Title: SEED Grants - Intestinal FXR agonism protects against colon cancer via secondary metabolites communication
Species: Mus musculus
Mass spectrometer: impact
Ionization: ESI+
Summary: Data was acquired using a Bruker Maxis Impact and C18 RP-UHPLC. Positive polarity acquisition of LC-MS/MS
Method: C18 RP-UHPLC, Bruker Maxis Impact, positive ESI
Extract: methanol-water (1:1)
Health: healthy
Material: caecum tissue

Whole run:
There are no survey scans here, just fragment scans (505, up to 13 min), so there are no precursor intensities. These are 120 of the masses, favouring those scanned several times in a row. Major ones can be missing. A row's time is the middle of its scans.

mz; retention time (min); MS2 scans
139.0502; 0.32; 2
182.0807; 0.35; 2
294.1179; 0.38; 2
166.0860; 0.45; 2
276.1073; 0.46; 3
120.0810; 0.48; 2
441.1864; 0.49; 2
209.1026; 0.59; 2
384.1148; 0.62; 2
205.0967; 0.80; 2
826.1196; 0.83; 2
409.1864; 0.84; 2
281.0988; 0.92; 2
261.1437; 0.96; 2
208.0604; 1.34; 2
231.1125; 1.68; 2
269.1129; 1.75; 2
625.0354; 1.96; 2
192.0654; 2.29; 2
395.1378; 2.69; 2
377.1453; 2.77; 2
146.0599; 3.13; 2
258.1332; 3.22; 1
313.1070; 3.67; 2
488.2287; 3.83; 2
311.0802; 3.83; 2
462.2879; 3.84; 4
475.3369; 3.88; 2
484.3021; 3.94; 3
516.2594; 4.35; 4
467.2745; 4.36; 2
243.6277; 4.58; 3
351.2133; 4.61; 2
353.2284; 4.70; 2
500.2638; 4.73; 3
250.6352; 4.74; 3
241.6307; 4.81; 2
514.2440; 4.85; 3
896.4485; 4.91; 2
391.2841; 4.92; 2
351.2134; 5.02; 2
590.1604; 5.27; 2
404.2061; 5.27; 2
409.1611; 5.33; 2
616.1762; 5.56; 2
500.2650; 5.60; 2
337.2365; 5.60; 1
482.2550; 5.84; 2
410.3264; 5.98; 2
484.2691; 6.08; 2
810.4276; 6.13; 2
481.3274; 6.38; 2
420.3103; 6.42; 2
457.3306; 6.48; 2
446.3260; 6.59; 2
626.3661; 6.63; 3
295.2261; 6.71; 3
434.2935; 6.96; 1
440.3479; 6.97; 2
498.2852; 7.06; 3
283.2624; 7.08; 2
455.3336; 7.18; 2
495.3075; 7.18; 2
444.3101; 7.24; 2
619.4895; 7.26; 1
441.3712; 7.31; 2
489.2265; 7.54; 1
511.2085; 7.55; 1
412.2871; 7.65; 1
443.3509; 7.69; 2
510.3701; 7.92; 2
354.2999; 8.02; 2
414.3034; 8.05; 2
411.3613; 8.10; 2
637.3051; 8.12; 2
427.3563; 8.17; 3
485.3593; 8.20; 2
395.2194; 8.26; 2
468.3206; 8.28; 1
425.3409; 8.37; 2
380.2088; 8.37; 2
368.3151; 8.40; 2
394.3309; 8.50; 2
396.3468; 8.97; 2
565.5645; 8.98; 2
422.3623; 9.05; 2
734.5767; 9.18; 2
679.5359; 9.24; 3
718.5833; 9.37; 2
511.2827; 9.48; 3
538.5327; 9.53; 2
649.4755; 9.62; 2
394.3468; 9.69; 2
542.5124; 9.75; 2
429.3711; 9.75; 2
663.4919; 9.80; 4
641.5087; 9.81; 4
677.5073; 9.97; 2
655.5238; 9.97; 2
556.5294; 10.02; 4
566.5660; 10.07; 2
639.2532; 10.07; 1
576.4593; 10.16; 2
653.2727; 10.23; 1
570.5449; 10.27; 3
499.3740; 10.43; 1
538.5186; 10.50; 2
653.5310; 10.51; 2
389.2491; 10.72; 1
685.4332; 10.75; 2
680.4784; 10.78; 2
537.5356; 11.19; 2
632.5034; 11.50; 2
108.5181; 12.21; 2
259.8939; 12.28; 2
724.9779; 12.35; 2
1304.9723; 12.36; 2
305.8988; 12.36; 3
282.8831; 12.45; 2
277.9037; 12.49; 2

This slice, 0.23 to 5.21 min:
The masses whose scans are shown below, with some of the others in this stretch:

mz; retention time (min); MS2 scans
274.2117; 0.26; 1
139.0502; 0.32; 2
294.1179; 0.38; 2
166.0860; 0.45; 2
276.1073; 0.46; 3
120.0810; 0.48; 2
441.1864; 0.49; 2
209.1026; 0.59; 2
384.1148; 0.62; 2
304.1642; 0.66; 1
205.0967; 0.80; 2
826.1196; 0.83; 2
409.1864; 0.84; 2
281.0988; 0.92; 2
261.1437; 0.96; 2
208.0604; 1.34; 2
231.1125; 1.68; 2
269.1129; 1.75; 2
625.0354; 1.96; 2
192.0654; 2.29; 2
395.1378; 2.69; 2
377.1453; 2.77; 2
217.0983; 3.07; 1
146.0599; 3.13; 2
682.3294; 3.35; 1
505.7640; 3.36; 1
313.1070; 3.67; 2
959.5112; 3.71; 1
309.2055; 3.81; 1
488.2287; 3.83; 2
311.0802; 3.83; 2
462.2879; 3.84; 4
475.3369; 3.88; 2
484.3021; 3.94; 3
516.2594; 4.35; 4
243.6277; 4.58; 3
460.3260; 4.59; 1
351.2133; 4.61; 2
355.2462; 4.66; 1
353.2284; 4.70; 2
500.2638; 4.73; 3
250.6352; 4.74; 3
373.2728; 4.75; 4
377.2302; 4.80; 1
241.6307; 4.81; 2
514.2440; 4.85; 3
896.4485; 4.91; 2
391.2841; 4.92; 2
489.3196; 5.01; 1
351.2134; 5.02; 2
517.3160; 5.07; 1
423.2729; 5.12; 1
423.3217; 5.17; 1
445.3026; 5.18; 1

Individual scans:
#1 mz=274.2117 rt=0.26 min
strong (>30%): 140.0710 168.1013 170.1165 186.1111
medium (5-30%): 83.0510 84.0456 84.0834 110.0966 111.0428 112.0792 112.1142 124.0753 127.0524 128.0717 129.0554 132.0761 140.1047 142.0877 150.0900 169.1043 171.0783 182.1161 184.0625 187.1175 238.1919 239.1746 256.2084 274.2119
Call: Mass differences fit H2O + NH3 to 239.1746. Small ions: 124.0753 C7H10NO+, 110.0966 C7H12N+.

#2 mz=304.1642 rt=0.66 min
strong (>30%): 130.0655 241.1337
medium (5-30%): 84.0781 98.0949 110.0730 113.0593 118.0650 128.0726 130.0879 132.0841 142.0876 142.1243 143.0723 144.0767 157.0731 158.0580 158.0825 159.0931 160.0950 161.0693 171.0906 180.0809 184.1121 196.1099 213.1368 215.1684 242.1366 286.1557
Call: Ion formula probably C16H22N3O3+. A better scan would help confirm this. Estimated probability 0.78.
Fragment ions:
286.1557 C16H20N3O2+
241.1337 C15H17N2O+
184.1121 C13H14N+
180.0809 C13H10N+
171.0906 C11H11N2+
144.0767 C5H10N3O2+
143.0723 C10H9N+•
130.0655 C9H8N+
118.0650 C8H8N+
113.0593 C6H9O2+
Chance of each structure for C16H21N3O3 [M+H]+:
tryptophylvaline, CC(C)C(NC(=O)C(N)Cc1c[nH]c2ccccc12)C(=O)O (0.11)
CC(C)(C)OC(=O)NC(Cc1c[nH]c2ccccc12)C(N)=O (0.05)
2-(2-aminopentanoylamino)-3-(1H-indol-3-yl)propanoic acid, CCCC(N)C(=O)NC(Cc1c[nH]c2ccccc12)C(=O)O (0.03)
none of these (0.81)

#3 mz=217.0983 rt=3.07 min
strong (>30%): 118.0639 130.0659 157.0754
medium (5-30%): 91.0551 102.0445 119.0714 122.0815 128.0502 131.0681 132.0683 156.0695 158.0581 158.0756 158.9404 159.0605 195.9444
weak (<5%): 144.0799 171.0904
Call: Small ions: 157.0754 C10H9N2+, 122.0815 C4H12NO3+.

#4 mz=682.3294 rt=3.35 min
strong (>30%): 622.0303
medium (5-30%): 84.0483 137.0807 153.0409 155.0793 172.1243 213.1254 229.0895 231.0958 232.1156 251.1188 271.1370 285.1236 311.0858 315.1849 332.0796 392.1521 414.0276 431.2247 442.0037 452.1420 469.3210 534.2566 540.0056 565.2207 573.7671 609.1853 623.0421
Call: Small ions: 137.0807 C5H13O4+.

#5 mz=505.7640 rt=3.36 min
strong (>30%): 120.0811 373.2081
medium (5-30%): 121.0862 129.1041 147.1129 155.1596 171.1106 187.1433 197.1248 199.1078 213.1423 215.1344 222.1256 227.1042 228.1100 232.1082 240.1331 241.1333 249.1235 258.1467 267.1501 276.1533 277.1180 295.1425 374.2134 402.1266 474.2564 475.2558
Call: Small ions: 147.1129 C6H15N2O2+, 120.0811 C8H10N+.

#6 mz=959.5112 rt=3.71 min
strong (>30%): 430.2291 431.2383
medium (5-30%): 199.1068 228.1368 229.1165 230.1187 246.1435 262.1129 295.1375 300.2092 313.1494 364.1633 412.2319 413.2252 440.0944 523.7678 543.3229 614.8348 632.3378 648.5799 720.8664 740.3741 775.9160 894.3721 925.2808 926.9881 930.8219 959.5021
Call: Unassigned.

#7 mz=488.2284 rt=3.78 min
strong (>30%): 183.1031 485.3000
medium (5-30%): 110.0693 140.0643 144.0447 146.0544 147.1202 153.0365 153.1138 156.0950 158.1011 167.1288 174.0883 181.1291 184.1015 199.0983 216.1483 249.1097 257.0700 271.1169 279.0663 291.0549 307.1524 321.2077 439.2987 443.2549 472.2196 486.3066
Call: Small ions: 167.1288 C8H15N4+.

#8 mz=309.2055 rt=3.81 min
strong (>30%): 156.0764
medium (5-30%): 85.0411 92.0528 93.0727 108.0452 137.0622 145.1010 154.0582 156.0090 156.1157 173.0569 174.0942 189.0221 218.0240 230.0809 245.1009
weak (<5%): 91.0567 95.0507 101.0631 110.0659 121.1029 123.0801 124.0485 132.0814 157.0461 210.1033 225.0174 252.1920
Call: Small ions: 145.1010 C11H13+.

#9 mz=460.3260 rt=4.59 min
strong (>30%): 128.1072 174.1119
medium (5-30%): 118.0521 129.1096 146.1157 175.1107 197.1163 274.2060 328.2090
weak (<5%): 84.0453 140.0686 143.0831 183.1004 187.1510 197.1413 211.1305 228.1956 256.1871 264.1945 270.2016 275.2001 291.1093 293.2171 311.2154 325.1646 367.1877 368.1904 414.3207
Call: Ion formula probably C24H46NO7+. Estimated probability 0.66.
Fragment ions:
414.3207 C23H44NO5+
197.1163 C11H17O3+
175.1107 C12H15O+
174.1119 C8H16NO3+
128.1072 C7H14NO+

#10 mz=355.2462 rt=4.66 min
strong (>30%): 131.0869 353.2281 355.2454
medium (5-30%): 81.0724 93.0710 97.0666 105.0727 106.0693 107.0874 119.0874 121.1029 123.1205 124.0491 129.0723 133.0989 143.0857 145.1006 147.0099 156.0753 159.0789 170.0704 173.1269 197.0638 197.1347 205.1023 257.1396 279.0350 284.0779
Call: Ion formula probably C20H35O5+. A better scan would help confirm this.

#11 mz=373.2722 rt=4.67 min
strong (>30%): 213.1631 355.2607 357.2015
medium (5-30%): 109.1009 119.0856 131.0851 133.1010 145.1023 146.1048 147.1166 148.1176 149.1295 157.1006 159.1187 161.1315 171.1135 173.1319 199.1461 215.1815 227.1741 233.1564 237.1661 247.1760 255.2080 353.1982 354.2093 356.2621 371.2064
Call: Ion formula probably C24H37O3+.

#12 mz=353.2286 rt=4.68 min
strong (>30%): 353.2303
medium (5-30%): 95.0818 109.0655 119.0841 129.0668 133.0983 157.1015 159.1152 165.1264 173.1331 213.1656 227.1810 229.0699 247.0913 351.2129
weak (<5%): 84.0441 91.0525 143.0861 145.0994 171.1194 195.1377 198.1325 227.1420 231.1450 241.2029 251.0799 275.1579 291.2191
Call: Ion formula probably C18H34NaO5+. A better scan would help confirm this.

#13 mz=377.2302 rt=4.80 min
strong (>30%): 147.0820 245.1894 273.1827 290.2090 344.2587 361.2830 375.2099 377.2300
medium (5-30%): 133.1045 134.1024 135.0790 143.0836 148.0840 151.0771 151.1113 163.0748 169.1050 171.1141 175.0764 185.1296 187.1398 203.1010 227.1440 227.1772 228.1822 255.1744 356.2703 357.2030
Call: Mass differences fit C5H8O4 to 245.1894. Small ions: 151.1113 C10H15O+.

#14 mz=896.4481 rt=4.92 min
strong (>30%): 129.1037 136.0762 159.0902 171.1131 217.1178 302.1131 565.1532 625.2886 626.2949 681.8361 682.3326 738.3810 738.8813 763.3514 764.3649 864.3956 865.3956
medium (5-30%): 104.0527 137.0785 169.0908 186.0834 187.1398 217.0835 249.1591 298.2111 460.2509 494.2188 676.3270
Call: Small ions: 136.0762 C8H10NO+.

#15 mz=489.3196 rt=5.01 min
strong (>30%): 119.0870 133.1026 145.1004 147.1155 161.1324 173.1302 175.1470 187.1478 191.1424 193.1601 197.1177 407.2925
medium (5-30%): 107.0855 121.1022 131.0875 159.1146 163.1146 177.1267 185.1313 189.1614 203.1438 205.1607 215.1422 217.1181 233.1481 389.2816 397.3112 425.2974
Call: Ion C29H45O6+, likely [M+H]+ of C29H44O6; structure open.

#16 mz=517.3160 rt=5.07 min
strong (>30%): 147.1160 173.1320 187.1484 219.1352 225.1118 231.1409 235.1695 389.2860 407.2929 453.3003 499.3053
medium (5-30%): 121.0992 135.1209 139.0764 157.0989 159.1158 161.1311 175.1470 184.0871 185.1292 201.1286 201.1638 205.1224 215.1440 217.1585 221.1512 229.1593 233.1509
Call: Ion C30H45O7+, likely [M+H]+ of C30H44O7; structure open.

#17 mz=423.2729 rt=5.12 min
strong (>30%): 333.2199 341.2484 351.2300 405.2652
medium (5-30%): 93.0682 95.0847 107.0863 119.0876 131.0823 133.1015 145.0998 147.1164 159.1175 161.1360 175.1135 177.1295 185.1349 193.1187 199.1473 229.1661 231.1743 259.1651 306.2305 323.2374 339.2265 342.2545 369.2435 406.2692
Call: Composition C24H39O6+; not identified further.

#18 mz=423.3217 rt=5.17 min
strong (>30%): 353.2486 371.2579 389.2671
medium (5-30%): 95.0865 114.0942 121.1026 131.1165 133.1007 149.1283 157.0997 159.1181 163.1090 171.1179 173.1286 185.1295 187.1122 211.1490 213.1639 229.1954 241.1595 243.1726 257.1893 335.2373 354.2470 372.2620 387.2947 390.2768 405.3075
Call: Small ions: 173.1286 C8H17N2O2+, 149.1283 C6H17N2O2+, 133.1007 C10H13+.

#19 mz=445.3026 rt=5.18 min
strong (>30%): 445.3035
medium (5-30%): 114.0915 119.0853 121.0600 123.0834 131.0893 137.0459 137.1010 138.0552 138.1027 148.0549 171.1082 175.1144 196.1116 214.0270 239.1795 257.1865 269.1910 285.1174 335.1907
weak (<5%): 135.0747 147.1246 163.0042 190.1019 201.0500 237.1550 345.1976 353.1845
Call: Small ions: 138.0552 C7H8NO2+, 119.0853 C9H11+, 114.0915 C6H12NO+.

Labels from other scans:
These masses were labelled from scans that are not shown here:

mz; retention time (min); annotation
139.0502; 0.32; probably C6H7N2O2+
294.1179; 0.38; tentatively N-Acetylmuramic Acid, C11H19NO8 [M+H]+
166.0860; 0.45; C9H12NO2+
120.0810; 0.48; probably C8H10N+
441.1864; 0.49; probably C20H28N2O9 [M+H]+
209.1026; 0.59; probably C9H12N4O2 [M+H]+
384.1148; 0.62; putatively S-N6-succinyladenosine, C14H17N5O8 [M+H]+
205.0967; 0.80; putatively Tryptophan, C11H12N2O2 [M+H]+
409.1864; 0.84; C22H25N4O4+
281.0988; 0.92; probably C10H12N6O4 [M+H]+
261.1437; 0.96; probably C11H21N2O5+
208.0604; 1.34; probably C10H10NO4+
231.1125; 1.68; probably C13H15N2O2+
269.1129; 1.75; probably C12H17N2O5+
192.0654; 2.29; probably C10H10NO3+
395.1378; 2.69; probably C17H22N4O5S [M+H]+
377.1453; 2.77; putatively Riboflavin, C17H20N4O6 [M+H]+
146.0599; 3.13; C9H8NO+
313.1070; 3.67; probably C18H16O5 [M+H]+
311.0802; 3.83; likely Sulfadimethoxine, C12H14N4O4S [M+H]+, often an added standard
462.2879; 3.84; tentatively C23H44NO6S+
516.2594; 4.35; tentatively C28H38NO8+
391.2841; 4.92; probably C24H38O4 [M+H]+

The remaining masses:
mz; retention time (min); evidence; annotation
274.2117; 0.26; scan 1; unknown
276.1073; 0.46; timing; probably [M+H-H2O]+ of the molecule that gives 294.1179 (tentatively N-Acetylmuramic Acid)
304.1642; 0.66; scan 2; tentatively C16H22N3O3+
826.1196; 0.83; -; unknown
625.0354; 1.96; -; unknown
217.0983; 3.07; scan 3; unknown
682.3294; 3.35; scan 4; unknown
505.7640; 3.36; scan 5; unknown
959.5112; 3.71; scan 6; unknown
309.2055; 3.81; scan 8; unknown
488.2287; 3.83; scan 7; unknown
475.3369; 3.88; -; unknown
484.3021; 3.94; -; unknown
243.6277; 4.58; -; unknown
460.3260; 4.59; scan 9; tentatively C24H46NO7+
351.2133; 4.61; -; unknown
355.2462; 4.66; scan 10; tentatively C20H35O5+
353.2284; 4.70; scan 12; tentatively C18H34NaO5+
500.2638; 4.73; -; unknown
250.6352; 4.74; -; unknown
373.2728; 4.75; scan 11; tentatively C24H37O3+
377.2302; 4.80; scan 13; unknown
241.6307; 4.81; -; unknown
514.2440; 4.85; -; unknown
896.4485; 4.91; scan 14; unknown
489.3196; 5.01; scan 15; probably C29H44O6 [M+H]+
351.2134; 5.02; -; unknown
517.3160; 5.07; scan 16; probably C30H44O7 [M+H]+
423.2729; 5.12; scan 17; probably C24H39O6+
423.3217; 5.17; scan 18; unknown
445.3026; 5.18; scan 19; unknown

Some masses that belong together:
- At 0.38 min, 2 masses probably come from one molecule, tentatively N-Acetylmuramic Acid (C11H19NO8): 294.1179 [M+H]+ and 276.1073 [M+H-H2O]+.